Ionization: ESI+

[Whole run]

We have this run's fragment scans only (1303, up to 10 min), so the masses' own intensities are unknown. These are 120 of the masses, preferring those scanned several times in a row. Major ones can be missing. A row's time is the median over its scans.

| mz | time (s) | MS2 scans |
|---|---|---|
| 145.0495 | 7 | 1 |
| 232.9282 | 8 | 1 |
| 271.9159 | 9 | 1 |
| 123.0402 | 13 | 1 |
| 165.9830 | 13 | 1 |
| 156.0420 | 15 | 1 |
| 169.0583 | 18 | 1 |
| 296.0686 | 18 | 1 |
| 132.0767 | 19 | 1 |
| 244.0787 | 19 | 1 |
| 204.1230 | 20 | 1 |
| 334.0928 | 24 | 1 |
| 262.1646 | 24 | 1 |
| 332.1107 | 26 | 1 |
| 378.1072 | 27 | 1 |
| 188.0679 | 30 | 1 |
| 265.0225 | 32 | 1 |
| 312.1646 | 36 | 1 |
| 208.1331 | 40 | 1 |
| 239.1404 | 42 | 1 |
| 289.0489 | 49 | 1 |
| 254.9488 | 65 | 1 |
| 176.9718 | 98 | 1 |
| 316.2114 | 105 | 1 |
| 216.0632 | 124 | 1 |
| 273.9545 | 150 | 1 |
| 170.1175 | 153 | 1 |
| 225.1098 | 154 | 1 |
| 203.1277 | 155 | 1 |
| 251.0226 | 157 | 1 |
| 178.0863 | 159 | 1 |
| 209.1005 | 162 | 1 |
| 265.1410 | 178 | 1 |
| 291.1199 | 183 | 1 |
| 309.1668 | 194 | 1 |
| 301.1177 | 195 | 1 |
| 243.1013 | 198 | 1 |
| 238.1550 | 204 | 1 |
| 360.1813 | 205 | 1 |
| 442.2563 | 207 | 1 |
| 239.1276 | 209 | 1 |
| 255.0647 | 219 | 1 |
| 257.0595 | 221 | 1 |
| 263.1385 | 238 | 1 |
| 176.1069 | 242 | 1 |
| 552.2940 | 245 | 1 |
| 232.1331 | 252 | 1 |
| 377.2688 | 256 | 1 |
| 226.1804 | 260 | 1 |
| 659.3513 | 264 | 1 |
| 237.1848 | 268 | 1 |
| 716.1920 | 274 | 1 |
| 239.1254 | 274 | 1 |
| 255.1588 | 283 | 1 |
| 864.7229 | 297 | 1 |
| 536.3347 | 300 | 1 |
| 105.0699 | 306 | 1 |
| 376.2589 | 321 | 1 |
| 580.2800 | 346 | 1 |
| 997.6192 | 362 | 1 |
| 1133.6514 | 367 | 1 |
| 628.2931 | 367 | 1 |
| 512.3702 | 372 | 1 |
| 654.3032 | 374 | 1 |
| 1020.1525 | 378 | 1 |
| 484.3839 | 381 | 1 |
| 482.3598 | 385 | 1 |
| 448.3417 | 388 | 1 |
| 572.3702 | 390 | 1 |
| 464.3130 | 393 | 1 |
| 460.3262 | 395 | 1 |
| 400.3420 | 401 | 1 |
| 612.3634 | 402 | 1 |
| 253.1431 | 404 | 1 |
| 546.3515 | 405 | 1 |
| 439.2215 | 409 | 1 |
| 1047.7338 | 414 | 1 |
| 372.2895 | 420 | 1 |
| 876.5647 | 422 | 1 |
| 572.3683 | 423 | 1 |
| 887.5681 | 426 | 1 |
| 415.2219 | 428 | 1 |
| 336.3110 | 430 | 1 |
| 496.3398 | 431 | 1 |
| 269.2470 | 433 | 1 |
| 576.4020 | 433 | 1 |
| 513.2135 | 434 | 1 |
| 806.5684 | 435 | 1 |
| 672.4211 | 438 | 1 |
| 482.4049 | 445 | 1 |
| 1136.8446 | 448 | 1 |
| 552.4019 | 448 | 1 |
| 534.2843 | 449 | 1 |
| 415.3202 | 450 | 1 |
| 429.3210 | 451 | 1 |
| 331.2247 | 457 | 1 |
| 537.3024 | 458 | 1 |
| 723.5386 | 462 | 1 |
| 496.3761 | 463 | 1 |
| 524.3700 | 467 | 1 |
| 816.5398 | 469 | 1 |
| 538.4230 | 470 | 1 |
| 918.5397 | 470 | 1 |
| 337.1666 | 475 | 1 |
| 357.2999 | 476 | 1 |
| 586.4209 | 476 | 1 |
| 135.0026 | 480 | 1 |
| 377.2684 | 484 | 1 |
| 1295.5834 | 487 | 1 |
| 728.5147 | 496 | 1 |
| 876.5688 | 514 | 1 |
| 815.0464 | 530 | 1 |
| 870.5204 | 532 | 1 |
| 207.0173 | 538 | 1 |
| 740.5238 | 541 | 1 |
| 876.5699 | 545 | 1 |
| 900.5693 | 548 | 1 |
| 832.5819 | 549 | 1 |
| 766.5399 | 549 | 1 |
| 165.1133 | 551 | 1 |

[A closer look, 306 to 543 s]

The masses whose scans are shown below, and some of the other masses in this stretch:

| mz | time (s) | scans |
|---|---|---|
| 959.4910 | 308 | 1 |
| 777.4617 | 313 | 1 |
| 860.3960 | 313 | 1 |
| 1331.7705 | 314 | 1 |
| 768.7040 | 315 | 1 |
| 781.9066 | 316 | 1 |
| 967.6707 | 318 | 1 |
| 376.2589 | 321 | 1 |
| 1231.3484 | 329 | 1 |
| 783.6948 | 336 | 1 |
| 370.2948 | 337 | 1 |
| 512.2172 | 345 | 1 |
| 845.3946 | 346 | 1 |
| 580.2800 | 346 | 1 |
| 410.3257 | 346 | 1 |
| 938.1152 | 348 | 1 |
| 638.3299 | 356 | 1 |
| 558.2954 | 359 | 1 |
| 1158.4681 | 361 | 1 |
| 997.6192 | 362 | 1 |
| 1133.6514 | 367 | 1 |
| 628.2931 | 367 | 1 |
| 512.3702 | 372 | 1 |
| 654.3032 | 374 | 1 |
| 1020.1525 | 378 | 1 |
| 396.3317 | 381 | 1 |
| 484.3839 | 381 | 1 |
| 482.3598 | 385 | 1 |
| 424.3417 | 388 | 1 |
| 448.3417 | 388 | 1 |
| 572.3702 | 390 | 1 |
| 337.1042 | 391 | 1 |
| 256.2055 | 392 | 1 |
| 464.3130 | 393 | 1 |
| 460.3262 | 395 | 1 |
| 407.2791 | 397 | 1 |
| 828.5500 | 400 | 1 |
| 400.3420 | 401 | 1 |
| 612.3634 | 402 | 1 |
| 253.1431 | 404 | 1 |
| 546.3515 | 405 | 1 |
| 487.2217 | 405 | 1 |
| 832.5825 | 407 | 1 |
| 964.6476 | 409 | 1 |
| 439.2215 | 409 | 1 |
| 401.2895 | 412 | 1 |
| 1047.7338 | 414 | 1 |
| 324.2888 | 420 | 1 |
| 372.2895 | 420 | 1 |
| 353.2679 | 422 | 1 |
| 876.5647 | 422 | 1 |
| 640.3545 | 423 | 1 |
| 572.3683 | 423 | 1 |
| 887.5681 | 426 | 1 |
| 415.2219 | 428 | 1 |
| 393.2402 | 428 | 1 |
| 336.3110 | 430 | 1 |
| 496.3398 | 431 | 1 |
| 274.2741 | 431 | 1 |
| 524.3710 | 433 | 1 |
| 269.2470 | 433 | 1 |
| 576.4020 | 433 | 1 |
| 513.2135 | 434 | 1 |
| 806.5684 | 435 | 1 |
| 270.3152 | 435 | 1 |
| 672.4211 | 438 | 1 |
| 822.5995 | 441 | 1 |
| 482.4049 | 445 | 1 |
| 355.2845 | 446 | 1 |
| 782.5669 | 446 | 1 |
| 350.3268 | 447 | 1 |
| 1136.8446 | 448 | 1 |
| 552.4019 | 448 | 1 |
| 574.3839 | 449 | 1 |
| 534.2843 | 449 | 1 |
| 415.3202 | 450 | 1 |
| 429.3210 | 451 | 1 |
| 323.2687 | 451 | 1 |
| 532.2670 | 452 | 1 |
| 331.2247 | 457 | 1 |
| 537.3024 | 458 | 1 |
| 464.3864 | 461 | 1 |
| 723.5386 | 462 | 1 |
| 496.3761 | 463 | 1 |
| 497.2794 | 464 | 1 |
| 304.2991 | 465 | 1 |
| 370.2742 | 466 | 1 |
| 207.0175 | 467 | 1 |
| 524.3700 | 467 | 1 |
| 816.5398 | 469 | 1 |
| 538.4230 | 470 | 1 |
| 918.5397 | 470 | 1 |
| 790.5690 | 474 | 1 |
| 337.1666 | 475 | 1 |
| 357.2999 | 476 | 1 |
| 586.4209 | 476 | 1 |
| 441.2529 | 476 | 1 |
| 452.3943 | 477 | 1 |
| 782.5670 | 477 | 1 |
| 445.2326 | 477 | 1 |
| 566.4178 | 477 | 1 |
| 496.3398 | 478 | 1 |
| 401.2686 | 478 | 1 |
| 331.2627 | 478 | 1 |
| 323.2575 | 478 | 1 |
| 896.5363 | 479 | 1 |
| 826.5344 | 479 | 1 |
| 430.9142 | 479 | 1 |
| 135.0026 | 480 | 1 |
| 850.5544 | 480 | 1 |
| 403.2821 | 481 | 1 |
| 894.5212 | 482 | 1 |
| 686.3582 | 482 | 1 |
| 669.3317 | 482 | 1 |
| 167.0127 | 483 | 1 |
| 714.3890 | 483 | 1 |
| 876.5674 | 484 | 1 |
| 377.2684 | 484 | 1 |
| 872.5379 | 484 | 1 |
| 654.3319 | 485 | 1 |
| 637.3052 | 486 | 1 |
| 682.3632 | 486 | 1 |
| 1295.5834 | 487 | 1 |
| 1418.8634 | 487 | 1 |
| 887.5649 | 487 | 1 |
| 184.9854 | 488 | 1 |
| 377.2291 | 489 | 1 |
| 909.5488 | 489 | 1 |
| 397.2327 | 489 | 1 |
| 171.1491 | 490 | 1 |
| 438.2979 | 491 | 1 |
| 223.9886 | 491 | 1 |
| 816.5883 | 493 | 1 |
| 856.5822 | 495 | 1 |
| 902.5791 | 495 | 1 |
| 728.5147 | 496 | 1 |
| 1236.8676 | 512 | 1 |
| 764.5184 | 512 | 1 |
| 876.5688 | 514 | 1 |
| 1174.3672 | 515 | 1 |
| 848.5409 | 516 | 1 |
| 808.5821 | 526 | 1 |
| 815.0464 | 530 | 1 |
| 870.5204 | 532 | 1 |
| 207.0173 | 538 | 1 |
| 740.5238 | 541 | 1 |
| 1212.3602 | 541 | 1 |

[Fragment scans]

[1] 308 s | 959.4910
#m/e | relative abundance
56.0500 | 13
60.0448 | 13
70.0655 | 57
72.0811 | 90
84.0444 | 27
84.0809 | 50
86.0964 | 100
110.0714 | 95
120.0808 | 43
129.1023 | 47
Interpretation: Low-mass fragments fit 129.1023 C6H13N2O+, 120.0808 C8H10N+, 110.0714 C5H8N3+, 86.0964 C5H12N+, 84.0809 C5H10N+, 84.0444 C4H6NO+, 72.0811 C4H10N+, 70.0655 C4H8N+, 60.0448 C2H6NO+, 56.0500 C3H6N+. Often a marker: 120.0808 (phenylalanine immonium), 110.0714 (histidine immonium), 84.0809 (lysine or pipecolate immonium); isomers are possible. Formula: undetermined. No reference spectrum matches.

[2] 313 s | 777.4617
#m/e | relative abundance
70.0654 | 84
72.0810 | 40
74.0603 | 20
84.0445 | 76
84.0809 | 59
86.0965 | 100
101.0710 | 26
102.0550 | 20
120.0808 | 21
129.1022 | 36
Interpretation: Low-mass fragments fit 129.1022 C6H13N2O+, 120.0808 C8H10N+, 102.0550 C4H8NO2+, 101.0710 C4H9N2O+, 86.0965 C5H12N+, 84.0809 C5H10N+, 84.0445 C4H6NO+, 74.0603 C3H8NO+, 72.0810 C4H10N+, 70.0654 C4H8N+. Often a marker: 120.0808 (phenylalanine immonium), 86.0965 (leucine or isoleucine immonium), 84.0809 (lysine or pipecolate immonium); isomers are possible. Formula: undetermined. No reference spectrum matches.

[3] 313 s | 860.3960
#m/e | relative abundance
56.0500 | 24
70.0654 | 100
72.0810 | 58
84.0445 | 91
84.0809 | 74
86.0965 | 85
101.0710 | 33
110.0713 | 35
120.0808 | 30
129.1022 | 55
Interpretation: Low-mass fragments fit 129.1022 C6H13N2O+, 120.0808 C8H10N+, 110.0713 C5H8N3+, 101.0710 C4H9N2O+, 86.0965 C5H12N+, 84.0809 C5H10N+, 84.0445 C4H6NO+, 72.0810 C4H10N+, 70.0654 C4H8N+, 56.0500 C3H6N+. Often a marker: 120.0808 (phenylalanine immonium), 110.0713 (histidine immonium), 86.0965 (leucine or isoleucine immonium); isomers are possible. Formula: undetermined. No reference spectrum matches.

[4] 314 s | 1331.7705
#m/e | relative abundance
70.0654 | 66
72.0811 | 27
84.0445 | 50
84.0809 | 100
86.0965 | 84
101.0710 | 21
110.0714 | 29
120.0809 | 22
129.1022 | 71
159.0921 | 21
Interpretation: Low-mass fragments fit 159.0921 C10H11N2+, 129.1022 C6H13N2O+, 120.0809 C8H10N+, 110.0714 C5H8N3+, 101.0710 C4H9N2O+, 86.0965 C5H12N+, 84.0809 C5H10N+, 84.0445 C4H6NO+, 72.0811 C4H10N+, 70.0654 C4H8N+. Often a marker: 159.0921 (tryptophan immonium), 120.0809 (phenylalanine immonium), 110.0714 (histidine immonium); isomers are possible. Formula: undetermined. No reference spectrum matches.

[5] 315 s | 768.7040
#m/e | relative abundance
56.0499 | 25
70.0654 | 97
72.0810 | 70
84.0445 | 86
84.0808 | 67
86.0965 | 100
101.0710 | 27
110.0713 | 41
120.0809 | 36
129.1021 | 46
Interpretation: Low-mass fragments fit 129.1021 C6H13N2O+, 120.0809 C8H10N+, 110.0713 C5H8N3+, 101.0710 C4H9N2O+, 86.0965 C5H12N+, 84.0808 C5H10N+, 84.0445 C4H6NO+, 72.0810 C4H10N+, 70.0654 C4H8N+, 56.0499 C3H6N+. Often a marker: 120.0809 (phenylalanine immonium), 110.0713 (histidine immonium), 84.0808 (lysine or pipecolate immonium); isomers are possible. Formula: undetermined. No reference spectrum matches.

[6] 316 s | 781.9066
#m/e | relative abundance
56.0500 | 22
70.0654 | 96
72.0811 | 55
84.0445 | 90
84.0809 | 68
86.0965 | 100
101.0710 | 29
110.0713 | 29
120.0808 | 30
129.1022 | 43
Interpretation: Low-mass fragments fit 129.1022 C6H13N2O+, 120.0808 C8H10N+, 110.0713 C5H8N3+, 101.0710 C4H9N2O+, 86.0965 C5H12N+, 84.0809 C5H10N+, 84.0445 C4H6NO+, 72.0811 C4H10N+, 70.0654 C4H8N+, 56.0500 C3H6N+. Often a marker: 120.0808 (phenylalanine immonium), 110.0713 (histidine immonium), 84.0809 (lysine or pipecolate immonium); isomers are possible. Formula: undetermined. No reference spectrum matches.

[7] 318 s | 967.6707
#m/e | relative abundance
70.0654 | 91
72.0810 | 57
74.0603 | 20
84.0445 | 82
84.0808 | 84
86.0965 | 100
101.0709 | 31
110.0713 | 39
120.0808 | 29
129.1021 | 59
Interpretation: Low-mass fragments fit 129.1021 C6H13N2O+, 120.0808 C8H10N+, 110.0713 C5H8N3+, 101.0709 C4H9N2O+, 86.0965 C5H12N+, 84.0808 C5H10N+, 84.0445 C4H6NO+, 74.0603 C3H8NO+, 72.0810 C4H10N+, 70.0654 C4H8N+. Often a marker: 120.0808 (phenylalanine immonium), 110.0713 (histidine immonium), 86.0965 (leucine or isoleucine immonium); isomers are possible. Formula: undetermined. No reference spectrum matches.

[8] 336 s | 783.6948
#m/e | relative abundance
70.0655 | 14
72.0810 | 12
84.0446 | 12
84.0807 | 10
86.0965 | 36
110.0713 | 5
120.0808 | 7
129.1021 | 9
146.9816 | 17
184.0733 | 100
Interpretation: Low-mass fragments fit 129.1021 C6H13N2O+, 120.0808 C8H10N+, 110.0713 C5H8N3+, 86.0965 C5H12N+, 84.0807 C5H10N+, 84.0446 C4H6NO+, 72.0810 C4H10N+, 70.0655 C4H8N+. Formula: undetermined. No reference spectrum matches.

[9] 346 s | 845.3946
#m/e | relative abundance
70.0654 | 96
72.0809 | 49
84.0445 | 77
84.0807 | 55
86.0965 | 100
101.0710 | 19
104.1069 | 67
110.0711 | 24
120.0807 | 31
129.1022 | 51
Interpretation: Low-mass fragments fit 129.1022 C6H13N2O+, 120.0807 C8H10N+, 110.0711 C5H8N3+, 104.1069 C5H14NO+, 101.0710 C4H9N2O+, 86.0965 C5H12N+, 84.0807 C5H10N+, 84.0445 C4H6NO+, 72.0809 C4H10N+, 70.0654 C4H8N+. Often a marker: 120.0807 (phenylalanine immonium), 110.0711 (histidine immonium), 104.1069 (choline); isomers are possible. Formula: undetermined. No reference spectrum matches.

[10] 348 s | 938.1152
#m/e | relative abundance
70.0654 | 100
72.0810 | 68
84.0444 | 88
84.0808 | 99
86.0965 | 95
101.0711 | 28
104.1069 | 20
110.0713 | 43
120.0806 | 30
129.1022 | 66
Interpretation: Low-mass fragments fit 129.1022 C6H13N2O+, 120.0806 C8H10N+, 110.0713 C5H8N3+, 104.1069 C5H14NO+, 101.0711 C4H9N2O+, 86.0965 C5H12N+, 84.0808 C5H10N+, 84.0444 C4H6NO+, 72.0810 C4H10N+, 70.0654 C4H8N+. Often a marker: 120.0806 (phenylalanine immonium), 110.0713 (histidine immonium), 104.1069 (choline); isomers are possible. Formula: undetermined. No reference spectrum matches.

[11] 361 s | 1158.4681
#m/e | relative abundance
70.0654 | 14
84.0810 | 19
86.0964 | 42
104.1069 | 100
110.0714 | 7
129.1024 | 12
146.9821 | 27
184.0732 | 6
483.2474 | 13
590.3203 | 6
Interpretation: Low-mass fragments fit 129.1024 C6H13N2O+, 110.0714 C5H8N3+, 104.1069 C5H14NO+, 86.0964 C5H12N+, 84.0810 C5H10N+, 70.0654 C4H8N+. Often a marker: 104.1069 (choline), 84.0810 (lysine or pipecolate immonium); isomers are possible. Formula: undetermined. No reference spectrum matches.

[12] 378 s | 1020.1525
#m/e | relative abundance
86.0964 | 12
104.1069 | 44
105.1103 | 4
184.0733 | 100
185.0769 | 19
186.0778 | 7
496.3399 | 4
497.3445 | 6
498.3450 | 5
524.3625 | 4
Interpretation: Low-mass fragments fit 104.1069 C5H14NO+, 86.0964 C5H12N+. Often a marker: 104.1069 (choline); isomers are possible. Formula: undetermined. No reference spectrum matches.

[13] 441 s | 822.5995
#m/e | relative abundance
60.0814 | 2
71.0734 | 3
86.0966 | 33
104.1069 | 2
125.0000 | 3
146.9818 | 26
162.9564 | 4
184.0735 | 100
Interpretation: Tentative composition C47H85NO8P+.
Peak formulas, by exact mass: 184.0735 = C5H15NO4P+; 86.0966 = C5H12N+

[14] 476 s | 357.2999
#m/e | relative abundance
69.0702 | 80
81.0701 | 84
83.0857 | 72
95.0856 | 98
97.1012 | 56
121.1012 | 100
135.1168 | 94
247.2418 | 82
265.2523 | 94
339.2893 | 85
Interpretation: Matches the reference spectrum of MG 18:1: C21H40O4, ion [M+H]+. Double-bond position and branching are not determined.
Peak formulas, by exact mass: 339.2893 = C21H39O3+; 265.2523 = C18H33O+; 247.2418 = C18H31+; 135.1168 = C10H15+; 121.1012 = C9H13+; 97.1012 = C7H13+; 95.0856 = C7H11+; 83.0857 = C6H11+; 81.0701 = C6H9+; 69.0702 = C5H9+

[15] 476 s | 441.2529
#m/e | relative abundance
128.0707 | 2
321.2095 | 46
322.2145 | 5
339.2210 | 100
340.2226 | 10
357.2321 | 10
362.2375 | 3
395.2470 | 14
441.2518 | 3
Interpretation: Losses from the precursor: CH2O2 to 395.2470. Formula candidates: C21H37N4O4S+ 0.42. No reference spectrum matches.

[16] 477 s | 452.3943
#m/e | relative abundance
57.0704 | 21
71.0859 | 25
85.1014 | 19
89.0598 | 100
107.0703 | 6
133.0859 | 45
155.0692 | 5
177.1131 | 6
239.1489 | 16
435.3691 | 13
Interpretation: [M+NH4]+ of C24H50O6; a weak lead is CCCCCCCCCCCCCCOCCOCCOCCOCCOCCO or something close to it. (p = 0.66). Class: Organooxygen compounds.
Peak formulas, by exact mass: 435.3691 = C24H51O6+; 239.1489 = C10H23O6+; 107.0703 = C4H11O3+; 85.1014 = C6H13+; 71.0859 = C5H11+; 57.0704 = C4H9+

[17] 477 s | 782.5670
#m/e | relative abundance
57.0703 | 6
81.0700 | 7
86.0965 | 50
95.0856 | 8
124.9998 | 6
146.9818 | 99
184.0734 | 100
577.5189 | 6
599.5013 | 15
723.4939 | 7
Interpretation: Composition C42H82NNaO8P+; not identified further. (p = 0.95).
Peak formulas, by exact mass: 723.4939 = C39H73NaO8P+; 146.9818 = C2H5NaO4P+; 95.0856 = C7H11+; 86.0965 = C5H12N+; 81.0700 = C6H9+; 57.0703 = C4H9+

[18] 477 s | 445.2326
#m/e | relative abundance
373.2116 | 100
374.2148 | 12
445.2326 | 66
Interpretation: Tentative composition C20H39NaO7P+. A better scan would help confirm this. (p = 0.70).
Peak formulas, by exact mass: 445.2326 = C20H39NaO7P+ precursor; 373.2116 = C17H35NaO5P+

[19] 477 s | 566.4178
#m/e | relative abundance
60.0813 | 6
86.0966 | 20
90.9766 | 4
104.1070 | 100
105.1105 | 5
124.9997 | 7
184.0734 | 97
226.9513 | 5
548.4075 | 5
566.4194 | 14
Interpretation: [M+H]+ of LPC 21:0, C29H60NO7P (rule-based lipid annotation).
Peak formulas, by exact mass: 566.4194 = C29H61NO7P+ precursor; 548.4075 = C29H59NO6P+; 184.0734 = C5H15NO4P+; 124.9997 = C2H6O4P+; 104.1070 = C5H14NO+; 86.0966 = C5H12N+; 60.0813 = C3H10N+

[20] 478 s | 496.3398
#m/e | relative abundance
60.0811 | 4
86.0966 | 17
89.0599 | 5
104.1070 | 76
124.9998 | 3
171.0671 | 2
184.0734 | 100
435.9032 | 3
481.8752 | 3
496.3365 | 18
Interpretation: Fragments are those of a lysophosphatidylcholine. Mass fits LPC 16:0, C24H50NO7P, as [M+H]+.
Peak formulas, by exact mass: 496.3365 = C24H51NO7P+ precursor; 184.0734 = C5H15NO4P+; 104.1070 = C5H14NO+; 86.0966 = C5H12N+

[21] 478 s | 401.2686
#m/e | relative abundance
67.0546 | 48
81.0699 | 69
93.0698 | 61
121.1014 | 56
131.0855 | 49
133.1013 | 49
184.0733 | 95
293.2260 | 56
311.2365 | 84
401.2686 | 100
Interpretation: Low-mass fragments fit 133.1013 C10H13+, 131.0855 C10H11+, 121.1014 C9H13+, 93.0698 C7H9+, 81.0699 C6H9+, 67.0546 C5H7+. Formula: undetermined. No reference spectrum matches.

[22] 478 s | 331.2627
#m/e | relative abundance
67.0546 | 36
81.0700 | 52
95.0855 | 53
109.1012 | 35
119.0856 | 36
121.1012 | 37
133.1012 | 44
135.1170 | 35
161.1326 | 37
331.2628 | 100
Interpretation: A weak lead: FA 22:4;O, C22H36O3, [M+H-H2O]+. (p = 0.84).
Peak formulas, by exact mass: 331.2628 = C22H35O2+ precursor; 161.1326 = C12H17+; 135.1170 = C10H15+; 133.1012 = C10H13+; 121.1012 = C9H13+; 119.0856 = C9H11+; 109.1012 = C8H13+; 95.0855 = C7H11+; 81.0700 = C6H9+; 67.0546 = C5H7+

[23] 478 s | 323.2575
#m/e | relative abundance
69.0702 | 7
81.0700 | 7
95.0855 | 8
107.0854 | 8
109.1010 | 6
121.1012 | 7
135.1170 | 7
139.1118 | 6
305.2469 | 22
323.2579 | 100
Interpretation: Composition C20H35O3+; not identified further. (p = 1.00).
Peak formulas, by exact mass: 323.2579 = C20H35O3+ precursor; 305.2469 = C20H33O2+; 139.1118 = C9H15O+; 135.1170 = C10H15+; 121.1012 = C9H13+; 109.1010 = C8H13+; 107.0854 = C8H11+; 95.0855 = C7H11+; 81.0700 = C6H9+; 69.0702 = C5H9+

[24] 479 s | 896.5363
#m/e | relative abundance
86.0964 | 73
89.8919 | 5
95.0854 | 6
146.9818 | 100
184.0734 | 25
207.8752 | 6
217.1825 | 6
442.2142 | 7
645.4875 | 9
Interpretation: Low-mass fragments fit 95.0854 C7H11+, 86.0964 C5H12N+. Formula: undetermined. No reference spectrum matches.

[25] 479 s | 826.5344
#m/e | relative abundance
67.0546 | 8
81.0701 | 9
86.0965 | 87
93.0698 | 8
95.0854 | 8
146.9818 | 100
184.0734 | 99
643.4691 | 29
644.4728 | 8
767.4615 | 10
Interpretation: Tentative composition C46H78NNaO8P+. (p = 0.84).
Peak formulas, by exact mass: 767.4615 = C43H69NaO8P+; 146.9818 = C2H5NaO4P+; 95.0854 = C7H11+; 93.0698 = C7H9+; 86.0965 = C5H12N+; 81.0701 = C6H9+; 67.0546 = C5H7+

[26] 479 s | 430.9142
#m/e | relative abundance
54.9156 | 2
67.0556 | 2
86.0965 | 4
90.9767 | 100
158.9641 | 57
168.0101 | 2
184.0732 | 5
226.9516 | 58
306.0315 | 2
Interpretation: Reads as salt cluster ion. (p = 0.84)

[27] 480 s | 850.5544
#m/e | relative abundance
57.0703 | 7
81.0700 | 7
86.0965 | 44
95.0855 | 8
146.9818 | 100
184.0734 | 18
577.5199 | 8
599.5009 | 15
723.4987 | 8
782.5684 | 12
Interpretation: Low-mass fragments fit 95.0855 C7H11+, 86.0965 C5H12N+, 81.0700 C6H9+, 57.0703 C4H9+. Formula: undetermined. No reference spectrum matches.

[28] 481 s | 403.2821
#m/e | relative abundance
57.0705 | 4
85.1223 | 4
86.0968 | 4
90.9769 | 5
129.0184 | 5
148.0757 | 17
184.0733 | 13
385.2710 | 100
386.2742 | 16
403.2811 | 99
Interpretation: Tentative composition C23H40NaO4+. A better scan would help confirm this. (p = 0.72).
Peak formulas, by exact mass: 403.2811 = C23H40NaO4+ precursor; 385.2710 = C23H38NaO3+; 129.0184 = C5H5O4+

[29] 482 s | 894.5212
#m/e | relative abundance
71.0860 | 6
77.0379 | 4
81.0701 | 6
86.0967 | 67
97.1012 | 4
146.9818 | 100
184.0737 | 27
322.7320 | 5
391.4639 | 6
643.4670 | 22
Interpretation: Low-mass fragments fit 86.0967 C5H12N+, 81.0701 C6H9+, 71.0860 C5H11+. Formula: undetermined. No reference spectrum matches.

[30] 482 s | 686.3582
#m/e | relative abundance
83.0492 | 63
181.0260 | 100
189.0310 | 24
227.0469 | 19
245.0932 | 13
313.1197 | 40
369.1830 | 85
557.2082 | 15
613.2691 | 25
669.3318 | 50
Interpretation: C34H58NO9P2+; most likely C34H54O9P2 as [M+NH4]+. No structure assigned. (p = 0.79).
Peak formulas, by exact mass: 669.3318 = C34H55O9P2+; 613.2691 = C30H47O9P2+; 557.2082 = C26H39O9P2+; 369.1830 = C19H30O5P+; 313.1197 = C15H22O5P+; 245.0932 = C11H18O4P+; 227.0469 = C10H12O4P+; 189.0310 = C7H10O4P+; 181.0260 = C5H10O5P+; 83.0492 = C5H7O+

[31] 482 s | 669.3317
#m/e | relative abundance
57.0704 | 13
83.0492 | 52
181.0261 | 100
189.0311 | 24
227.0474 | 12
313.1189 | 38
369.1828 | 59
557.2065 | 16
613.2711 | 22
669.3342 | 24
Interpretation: Comes out with scan 30, and together they fit one molecule, C34H54O9P2, as [M+NH4]+ there and [M+H]+ here. The ion is then C34H55O9P2+.
Possible structures for C34H54O9P2 [M+H]+ (probability): 19% COP(=O)(OCC1(CO)COP(=O)(Oc2ccc(C(C)(C)C)cc2C(C)(C)C)OC1)Oc1ccc(C(C)(C)C)cc1C(C)(C)C (in silico); 81% none of these
Peak formulas, by exact mass: 669.3342 = C34H55O9P2+ precursor; 613.2711 = C30H47O9P2+; 557.2065 = C26H39O9P2+; 369.1828 = C19H30O5P+; 313.1189 = C15H22O5P+; 227.0474 = C10H12O4P+; 189.0311 = C7H10O4P+; 181.0261 = C5H10O5P+; 83.0492 = C5H7O+; 57.0704 = C4H9+

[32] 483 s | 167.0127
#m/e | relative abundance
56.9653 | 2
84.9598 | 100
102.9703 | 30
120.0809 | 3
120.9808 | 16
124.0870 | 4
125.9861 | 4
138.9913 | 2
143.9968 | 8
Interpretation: Reads as inorganic or metal-containing ion. (p = 0.80)

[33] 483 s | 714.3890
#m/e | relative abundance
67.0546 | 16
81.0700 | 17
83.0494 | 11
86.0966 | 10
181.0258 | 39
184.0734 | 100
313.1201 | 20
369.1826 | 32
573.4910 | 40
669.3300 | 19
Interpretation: Losses from the precursor: C2H7N to 669.3300. Low-mass fragments fit 86.0966 C5H12N+, 83.0494 C5H7O+, 81.0700 C6H9+, 67.0546 C5H7+. Formula: undetermined. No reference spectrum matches.

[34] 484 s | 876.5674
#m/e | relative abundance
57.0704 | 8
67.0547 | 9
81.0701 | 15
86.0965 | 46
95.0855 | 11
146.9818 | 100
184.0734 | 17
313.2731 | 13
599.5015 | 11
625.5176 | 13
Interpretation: Low-mass fragments fit 95.0855 C7H11+, 86.0965 C5H12N+, 81.0701 C6H9+, 67.0547 C5H7+, 57.0704 C4H9+. Formula: undetermined. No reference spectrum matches.

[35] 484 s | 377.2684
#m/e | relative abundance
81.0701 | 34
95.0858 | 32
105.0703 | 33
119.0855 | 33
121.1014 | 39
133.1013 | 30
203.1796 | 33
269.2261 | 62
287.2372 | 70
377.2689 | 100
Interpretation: Composition C23H37O4+; not identified further. (p = 0.99).
Peak formulas, by exact mass: 377.2689 = C23H37O4+ precursor; 287.2372 = C20H31O+; 269.2261 = C20H29+; 203.1796 = C15H23+; 133.1013 = C10H13+; 121.1014 = C9H13+; 119.0855 = C9H11+; 105.0703 = C8H9+; 95.0858 = C7H11+; 81.0701 = C6H9+

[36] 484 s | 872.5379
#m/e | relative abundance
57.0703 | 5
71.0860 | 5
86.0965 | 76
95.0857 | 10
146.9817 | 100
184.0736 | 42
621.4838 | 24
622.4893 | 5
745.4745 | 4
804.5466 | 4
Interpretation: Tentative composition C47H80NNaO10P+. Another ion of the same compound would help confirm this. (p = 0.52).
Peak formulas, by exact mass: 146.9817 = C2H5NaO4P+; 95.0857 = C7H11+; 86.0965 = C5H12N+; 71.0860 = C5H11+; 57.0703 = C4H9+

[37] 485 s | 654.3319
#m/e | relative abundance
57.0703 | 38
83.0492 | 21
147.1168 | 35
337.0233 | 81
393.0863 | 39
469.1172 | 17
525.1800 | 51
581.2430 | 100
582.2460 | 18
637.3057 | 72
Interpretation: [M+NH4]+ of C33H50O8P2; best candidate, uncertain: CC(C)(C)c1ccc(OP2(=O)OCC3(CO2)COP(=O)(Oc2ccc(C(C)(C)C)cc2C(C)(C)C)OC3)c(C(C)(C)C)c1. (p = 0.64).
Possible structures for C33H50O8P2 [M+NH4]+ (probability): 64% CC(C)(C)c1ccc(OP2(=O)OCC3(CO2)COP(=O)(Oc2ccc(C(C)(C)C)cc2C(C)(C)C)OC3)c(C(C)(C)C)c1; 36% none of these
Peak formulas, by exact mass: 637.3057 = C33H51O8P2+; 581.2430 = C29H43O8P2+; 525.1800 = C25H35O8P2+; 469.1172 = C21H27O8P2+; 393.0863 = C15H23O8P2+; 337.0233 = C11H15O8P2+; 147.1168 = C11H15+; 83.0492 = C5H7O+; 57.0703 = C4H9+

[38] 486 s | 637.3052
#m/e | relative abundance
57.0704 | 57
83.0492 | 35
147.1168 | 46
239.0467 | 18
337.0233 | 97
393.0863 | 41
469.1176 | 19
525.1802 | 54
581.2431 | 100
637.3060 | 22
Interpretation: Comes out with scan 37, and the two masses fit one molecule, C33H50O8P2, as [M+NH4]+ there and [M+H]+ here. That would make the ion C33H51O8P2+.
Possible structures for C33H50O8P2 [M+H]+ (probability): 49% CC(C)(C)c1ccc(OP2(=O)OCC3(CO2)COP(=O)(Oc2ccc(C(C)(C)C)cc2C(C)(C)C)OC3)c(C(C)(C)C)c1; 51% none of these
Peak formulas, by exact mass: 637.3060 = C33H51O8P2+ precursor; 581.2431 = C29H43O8P2+; 525.1802 = C25H35O8P2+; 469.1176 = C21H27O8P2+; 393.0863 = C15H23O8P2+; 337.0233 = C11H15O8P2+; 239.0467 = C11H12O4P+; 147.1168 = C11H15+; 83.0492 = C5H7O+; 57.0704 = C4H9+

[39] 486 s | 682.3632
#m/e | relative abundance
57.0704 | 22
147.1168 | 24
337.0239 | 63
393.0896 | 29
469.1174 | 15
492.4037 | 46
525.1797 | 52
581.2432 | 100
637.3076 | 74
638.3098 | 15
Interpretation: Losses from the precursor: C2H7N to 637.3076. Low-mass fragments fit 147.1168 C11H15+, 57.0704 C4H9+. Formula: undetermined. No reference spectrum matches.

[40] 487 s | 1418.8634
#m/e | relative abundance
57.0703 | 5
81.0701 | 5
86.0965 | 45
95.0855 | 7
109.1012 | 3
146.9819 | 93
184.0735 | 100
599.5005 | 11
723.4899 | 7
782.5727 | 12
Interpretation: Low-mass fragments fit 95.0855 C7H11+, 86.0965 C5H12N+, 57.0703 C4H9+. Formula: undetermined. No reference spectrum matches.

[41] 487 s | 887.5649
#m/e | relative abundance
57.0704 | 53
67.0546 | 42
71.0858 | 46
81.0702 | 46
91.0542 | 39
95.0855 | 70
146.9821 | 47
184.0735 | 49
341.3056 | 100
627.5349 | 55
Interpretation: Low-mass fragments fit 95.0855 C7H11+, 91.0542 C7H7+, 81.0702 C6H9+, 71.0858 C5H11+, 67.0546 C5H7+, 57.0704 C4H9+. Often a marker: 91.0542 (benzyl or tropylium); isomers are possible. Formula: undetermined. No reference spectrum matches.

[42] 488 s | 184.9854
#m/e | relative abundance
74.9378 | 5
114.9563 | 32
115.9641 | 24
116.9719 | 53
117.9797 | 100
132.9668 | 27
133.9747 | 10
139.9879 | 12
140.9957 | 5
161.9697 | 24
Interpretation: Reads as inorganic or metal-containing ion. (p = 0.80)

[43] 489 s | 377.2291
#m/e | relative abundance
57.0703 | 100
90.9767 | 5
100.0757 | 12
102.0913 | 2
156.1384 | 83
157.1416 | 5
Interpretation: Low-mass fragments fit 156.1384 C9H18NO+, 100.0757 C5H10NO+, 57.0703 C4H9+. Formula candidates: C17H33N2O7+ 0.10. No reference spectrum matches.

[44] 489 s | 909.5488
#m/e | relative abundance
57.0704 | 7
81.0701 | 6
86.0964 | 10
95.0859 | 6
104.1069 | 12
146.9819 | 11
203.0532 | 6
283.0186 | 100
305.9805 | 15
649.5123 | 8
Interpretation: Low-mass fragments fit 104.1069 C5H14NO+, 95.0859 C7H11+, 86.0964 C5H12N+, 81.0701 C6H9+, 57.0704 C4H9+. Formula: undetermined. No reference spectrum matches.

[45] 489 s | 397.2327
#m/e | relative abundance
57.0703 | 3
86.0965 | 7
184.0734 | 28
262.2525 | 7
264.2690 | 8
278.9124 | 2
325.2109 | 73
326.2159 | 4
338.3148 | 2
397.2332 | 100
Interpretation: Formula candidates: C20H33N2O6+ 0.62. Top candidate: [M+H]+ of C20H32N2O6. If C20H33N2O6+: peaks explained: 325.2109 C17H29N2O4+, 262.2525 C18H32N+, 86.0965 C5H12N+. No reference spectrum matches.

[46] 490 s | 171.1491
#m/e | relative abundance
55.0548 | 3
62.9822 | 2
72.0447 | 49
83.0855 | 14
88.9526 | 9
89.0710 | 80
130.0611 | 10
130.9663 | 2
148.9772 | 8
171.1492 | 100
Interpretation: C9H19N2O+; most likely C9H18N2O as [M+H]+. No structure assigned. (p = 0.89).
Possible structures for C9H18N2O [M+H]+ (probability): 28% 3-Cyclohexyl-1,1-dimethylurea, CN(C)C(=O)NC1CCCCC1; 72% none of these
Peak formulas, by exact mass: 171.1492 = C9H19N2O+ precursor; 89.0710 = C3H9N2O+; 83.0855 = C6H11+; 72.0447 = C3H6NO+

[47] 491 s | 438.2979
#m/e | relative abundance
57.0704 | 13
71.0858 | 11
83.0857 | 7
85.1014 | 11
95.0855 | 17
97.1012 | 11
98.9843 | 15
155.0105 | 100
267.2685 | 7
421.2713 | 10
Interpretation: Composition C21H45NO6P+; not identified further. (p = 0.99).
Possible structures for C21H41O6P [M+NH4]+ (probability): 45% CPA(18:0/0:0), CCCCCCCCCCCCCCCCCC(=O)OCC1COP(=O)(O)O1; 3% CCCCCCCC=CCCCCCCCCC1OCC(COP(=O)(O)O)O1; 52% none of these
Peak formulas, by exact mass: 421.2713 = C21H42O6P+; 267.2685 = C18H35O+; 155.0105 = C3H8O5P+; 98.9843 = H4O4P+; 97.1012 = C7H13+; 95.0855 = C7H11+; 85.1014 = C6H13+; 83.0857 = C6H11+; 71.0858 = C5H11+; 57.0704 = C4H9+

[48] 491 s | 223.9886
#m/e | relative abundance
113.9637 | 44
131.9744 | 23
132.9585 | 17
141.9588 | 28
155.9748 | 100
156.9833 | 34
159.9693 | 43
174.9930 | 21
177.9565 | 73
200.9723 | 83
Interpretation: Reads as inorganic or metal-containing ion. (p = 0.80)

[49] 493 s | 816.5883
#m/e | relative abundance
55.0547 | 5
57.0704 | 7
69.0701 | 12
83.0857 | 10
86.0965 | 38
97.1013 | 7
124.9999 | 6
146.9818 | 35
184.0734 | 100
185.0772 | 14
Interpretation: Tentative composition C46H84NNaO7P+. (p = 0.57). Class: Glycerophospholipids.
Peak formulas, by exact mass: 146.9818 = C2H5NaO4P+; 97.1013 = C7H13+; 86.0965 = C5H12N+; 83.0857 = C6H11+; 69.0701 = C5H9+; 57.0704 = C4H9+; 55.0547 = C4H7+

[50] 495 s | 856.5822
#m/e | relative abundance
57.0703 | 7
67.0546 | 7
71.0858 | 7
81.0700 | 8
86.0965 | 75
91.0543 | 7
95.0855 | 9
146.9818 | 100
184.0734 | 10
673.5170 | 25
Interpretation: Lipid PC 40:6 (C48H84NO8P, [M+Na]+); chains and positions are not fixed. (p = 0.92).
Peak formulas, by exact mass: 146.9818 = C2H5NaO4P+; 95.0855 = C7H11+; 91.0543 = C7H7+; 86.0965 = C5H12N+; 81.0700 = C6H9+; 71.0858 = C5H11+; 67.0546 = C5H7+; 57.0703 = C4H9+

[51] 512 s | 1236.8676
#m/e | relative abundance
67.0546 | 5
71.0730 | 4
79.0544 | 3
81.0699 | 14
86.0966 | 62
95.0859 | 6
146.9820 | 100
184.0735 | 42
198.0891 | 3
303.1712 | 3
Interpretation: Low-mass fragments fit 95.0859 C7H11+, 86.0966 C5H12N+, 81.0699 C6H9+. Formula: undetermined. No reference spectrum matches.

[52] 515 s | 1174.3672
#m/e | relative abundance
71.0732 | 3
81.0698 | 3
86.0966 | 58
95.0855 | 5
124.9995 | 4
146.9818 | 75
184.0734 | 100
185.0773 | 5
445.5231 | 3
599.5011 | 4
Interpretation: Low-mass fragments fit 95.0855 C7H11+, 86.0966 C5H12N+. Formula: undetermined. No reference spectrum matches.

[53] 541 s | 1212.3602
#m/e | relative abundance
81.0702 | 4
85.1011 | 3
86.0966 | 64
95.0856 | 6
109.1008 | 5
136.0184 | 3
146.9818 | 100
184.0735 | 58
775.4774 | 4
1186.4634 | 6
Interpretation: Low-mass fragments fit 95.0856 C7H11+, 86.0966 C5H12N+. Formula: undetermined. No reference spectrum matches.

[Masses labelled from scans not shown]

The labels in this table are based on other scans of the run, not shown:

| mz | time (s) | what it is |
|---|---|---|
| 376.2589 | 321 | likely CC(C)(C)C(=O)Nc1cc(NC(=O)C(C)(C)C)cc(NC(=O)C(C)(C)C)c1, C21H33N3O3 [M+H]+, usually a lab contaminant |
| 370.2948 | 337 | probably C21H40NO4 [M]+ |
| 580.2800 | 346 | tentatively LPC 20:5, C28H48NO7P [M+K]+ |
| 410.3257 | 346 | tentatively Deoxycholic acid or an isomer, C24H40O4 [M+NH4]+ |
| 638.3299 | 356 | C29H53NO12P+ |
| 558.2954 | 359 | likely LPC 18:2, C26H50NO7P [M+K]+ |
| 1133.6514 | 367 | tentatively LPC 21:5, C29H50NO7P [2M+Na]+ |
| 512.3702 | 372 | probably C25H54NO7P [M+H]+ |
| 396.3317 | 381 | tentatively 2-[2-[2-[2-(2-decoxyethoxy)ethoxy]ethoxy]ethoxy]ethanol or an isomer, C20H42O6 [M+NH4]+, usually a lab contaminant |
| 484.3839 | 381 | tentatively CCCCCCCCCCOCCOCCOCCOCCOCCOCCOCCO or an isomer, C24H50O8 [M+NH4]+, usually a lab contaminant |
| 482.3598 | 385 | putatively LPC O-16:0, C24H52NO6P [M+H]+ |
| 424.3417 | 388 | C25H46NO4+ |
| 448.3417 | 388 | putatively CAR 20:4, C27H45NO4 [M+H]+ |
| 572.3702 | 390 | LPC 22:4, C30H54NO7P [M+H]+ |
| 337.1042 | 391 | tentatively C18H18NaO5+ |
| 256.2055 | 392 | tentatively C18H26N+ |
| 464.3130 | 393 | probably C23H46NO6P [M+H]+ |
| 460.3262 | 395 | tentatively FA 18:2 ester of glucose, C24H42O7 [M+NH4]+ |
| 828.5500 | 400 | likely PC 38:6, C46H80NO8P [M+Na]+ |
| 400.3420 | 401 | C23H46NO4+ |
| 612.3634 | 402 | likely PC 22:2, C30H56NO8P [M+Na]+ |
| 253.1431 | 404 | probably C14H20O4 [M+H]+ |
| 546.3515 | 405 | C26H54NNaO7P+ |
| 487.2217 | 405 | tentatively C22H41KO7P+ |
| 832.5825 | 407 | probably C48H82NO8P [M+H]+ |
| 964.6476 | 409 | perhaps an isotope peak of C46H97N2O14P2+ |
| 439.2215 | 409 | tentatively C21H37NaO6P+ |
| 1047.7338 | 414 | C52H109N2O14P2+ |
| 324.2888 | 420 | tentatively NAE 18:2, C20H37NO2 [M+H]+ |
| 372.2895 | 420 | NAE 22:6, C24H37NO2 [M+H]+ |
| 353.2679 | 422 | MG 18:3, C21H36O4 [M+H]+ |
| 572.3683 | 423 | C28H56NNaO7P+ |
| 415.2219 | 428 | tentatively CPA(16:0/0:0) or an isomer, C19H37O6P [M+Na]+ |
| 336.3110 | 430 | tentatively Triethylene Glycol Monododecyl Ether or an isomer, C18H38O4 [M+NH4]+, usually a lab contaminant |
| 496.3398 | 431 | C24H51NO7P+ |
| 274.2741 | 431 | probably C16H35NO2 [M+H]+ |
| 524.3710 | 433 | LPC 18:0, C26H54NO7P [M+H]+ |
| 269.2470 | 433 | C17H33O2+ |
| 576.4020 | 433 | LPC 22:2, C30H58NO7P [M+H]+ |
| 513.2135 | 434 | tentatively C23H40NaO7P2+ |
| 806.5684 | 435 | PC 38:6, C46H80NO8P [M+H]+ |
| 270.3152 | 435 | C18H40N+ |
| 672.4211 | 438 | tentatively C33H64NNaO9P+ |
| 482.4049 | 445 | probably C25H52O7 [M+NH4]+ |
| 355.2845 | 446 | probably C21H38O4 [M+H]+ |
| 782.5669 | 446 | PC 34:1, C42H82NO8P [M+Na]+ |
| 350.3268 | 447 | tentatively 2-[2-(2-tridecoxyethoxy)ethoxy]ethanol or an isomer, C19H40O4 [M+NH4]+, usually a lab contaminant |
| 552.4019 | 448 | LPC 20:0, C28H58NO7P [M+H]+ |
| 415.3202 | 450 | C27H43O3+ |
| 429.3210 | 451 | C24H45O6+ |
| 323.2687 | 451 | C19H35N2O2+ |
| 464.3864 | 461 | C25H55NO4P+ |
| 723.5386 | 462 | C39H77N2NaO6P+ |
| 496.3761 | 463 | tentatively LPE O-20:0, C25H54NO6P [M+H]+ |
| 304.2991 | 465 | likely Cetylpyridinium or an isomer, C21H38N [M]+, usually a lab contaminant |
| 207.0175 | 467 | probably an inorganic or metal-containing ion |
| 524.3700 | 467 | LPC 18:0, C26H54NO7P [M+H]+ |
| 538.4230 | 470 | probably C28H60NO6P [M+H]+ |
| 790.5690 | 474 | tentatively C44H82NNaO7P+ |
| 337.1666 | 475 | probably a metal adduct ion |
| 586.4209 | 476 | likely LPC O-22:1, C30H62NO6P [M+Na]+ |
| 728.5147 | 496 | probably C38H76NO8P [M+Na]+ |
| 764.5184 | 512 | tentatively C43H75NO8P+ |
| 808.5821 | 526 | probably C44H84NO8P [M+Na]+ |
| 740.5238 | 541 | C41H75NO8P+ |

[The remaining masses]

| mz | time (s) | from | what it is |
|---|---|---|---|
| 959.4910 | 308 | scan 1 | unknown |
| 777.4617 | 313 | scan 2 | unknown |
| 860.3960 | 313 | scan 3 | unknown |
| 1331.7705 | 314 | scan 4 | unknown |
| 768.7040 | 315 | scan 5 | unknown |
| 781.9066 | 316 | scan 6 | unknown |
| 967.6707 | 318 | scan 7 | unknown |
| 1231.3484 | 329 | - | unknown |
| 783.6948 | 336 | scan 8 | unknown |
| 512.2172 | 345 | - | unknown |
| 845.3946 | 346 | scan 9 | unknown |
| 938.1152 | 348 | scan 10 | unknown |
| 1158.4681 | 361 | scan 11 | unknown |
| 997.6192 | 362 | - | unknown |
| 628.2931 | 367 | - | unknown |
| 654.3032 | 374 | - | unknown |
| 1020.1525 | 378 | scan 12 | unknown |
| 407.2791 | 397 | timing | probably [M+H-2H2O]+ of the molecule that gives 460.3262 (tentatively FA 18:2 ester of glucose) |
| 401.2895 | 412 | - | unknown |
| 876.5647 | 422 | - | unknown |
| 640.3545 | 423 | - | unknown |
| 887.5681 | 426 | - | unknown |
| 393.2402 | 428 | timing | probably [M+H]+ of the molecule that gives 415.2219 (tentatively CPA(16:0/0:0) or an isomer) |
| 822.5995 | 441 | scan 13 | tentatively C47H85NO8P+ |
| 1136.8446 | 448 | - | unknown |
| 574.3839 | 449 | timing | probably [M+Na]+ of the molecule that gives 552.4019 (LPC 20:0) |
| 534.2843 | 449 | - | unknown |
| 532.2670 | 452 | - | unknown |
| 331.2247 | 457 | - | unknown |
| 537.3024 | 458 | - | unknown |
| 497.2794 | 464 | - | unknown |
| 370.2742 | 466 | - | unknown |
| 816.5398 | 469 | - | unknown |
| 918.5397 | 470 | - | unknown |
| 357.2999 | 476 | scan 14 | putatively MG 18:1, C21H40O4 [M+H]+ |
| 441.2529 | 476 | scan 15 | unknown |
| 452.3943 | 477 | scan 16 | tentatively CCCCCCCCCCCCCCOCCOCCOCCOCCOCCO or an isomer, C24H50O6 [M+NH4]+, usually a lab contaminant |
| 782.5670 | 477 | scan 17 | C42H82NNaO8P+ |
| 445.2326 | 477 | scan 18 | tentatively C20H39NaO7P+ |
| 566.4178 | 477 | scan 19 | LPC 21:0, C29H60NO7P [M+H]+ |
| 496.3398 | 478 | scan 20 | LPC 16:0, C24H50NO7P [M+H]+ |
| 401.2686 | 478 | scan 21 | unknown |
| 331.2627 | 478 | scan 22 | tentatively FA 22:4;O, C22H36O3 [M+H-H2O]+ |
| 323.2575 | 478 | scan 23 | C20H35O3+ |
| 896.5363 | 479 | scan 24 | unknown |
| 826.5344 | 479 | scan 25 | tentatively C46H78NNaO8P+ |
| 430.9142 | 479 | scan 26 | probably a salt cluster ion |
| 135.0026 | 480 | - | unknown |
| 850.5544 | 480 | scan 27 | unknown |
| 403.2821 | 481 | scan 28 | tentatively C23H40NaO4+ |
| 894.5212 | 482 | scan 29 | unknown |
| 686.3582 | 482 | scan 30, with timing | probably [M+NH4]+ of the molecule that gives 669.3317 (C34H54O9P2) |
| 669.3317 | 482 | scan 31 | probably C34H54O9P2 [M+H]+ |
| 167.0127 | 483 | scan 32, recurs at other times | probably an inorganic or metal-containing ion (perhaps background, or a peak's tail) |
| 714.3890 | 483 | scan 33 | unknown |
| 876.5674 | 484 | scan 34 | unknown |
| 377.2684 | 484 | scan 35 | C23H37O4+ |
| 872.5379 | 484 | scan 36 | tentatively C47H80NNaO10P+ |
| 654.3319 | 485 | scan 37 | tentatively CC(C)(C)c1ccc(OP2(=O)OCC3(CO2)COP(=O)(Oc2ccc(C(C)(C)C)cc2C(C)(C)C)OC3)c(C(C)(C)C)c1, C33H50O8P2 [M+NH4]+, usually a lab contaminant |
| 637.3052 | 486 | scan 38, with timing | probably [M+H]+ of the molecule that gives 654.3319 (C33H50O8P2), usually a lab contaminant |
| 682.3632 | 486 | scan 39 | unknown |
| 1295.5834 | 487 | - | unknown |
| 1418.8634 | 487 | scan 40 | unknown |
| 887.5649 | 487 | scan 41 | unknown |
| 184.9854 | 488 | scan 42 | probably an inorganic or metal-containing ion |
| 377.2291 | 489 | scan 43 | unknown |
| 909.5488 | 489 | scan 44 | unknown |
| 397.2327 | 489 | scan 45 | unknown |
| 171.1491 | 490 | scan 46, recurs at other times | probably C9H18N2O [M+H]+ (perhaps background, or a peak's tail) |
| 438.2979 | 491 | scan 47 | C21H45NO6P+ |
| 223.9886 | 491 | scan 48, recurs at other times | probably an inorganic or metal-containing ion (perhaps background, or a peak's tail) |
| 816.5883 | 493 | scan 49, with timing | tentatively C46H84NNaO7P+, though it may just be [M+H-H2O]+ of the molecule that gives 856.5822 (PC 40:6) |
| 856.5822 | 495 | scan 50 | PC 40:6, C48H84NO8P [M+Na]+ |
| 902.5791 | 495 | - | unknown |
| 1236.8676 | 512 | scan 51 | unknown |
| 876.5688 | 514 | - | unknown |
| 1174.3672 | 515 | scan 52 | unknown |
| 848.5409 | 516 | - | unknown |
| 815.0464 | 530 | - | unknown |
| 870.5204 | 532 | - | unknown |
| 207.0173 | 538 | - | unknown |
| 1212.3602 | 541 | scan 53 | unknown |

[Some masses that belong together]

- At 395 s, 2 masses probably come from one molecule, tentatively FA 18:2 ester of glucose (C24H42O7): 460.3262 [M+NH4]+ and 407.2791 [M+H-2H2O]+.
- At 428 s, 2 masses probably come from one molecule, tentatively CPA(16:0/0:0) or an isomer (C19H37O6P): 415.2219 [M+Na]+ and 393.2402 [M+H]+.
- At 448 s, 2 masses probably come from one molecule, LPC 20:0 (C28H58NO7P): 552.4019 [M+H]+ and 574.3839 [M+Na]+.
- At 482 s, 2 masses probably come from one molecule, C34H54O9P2: 669.3317 [M+H]+ and 686.3582 [M+NH4]+.
- At 485 s, 2 masses probably come from one molecule, tentatively CC(C)(C)c1ccc(OP2(=O)OCC3(CO2)COP(=O)(Oc2ccc(C(C)(C)C)cc2C(C)(C)C)OC3)c(C(C)(C)C)c1 (C33H50O8P2), usually a lab contaminant: 654.3319 [M+NH4]+ and 637.3052 [M+H]+.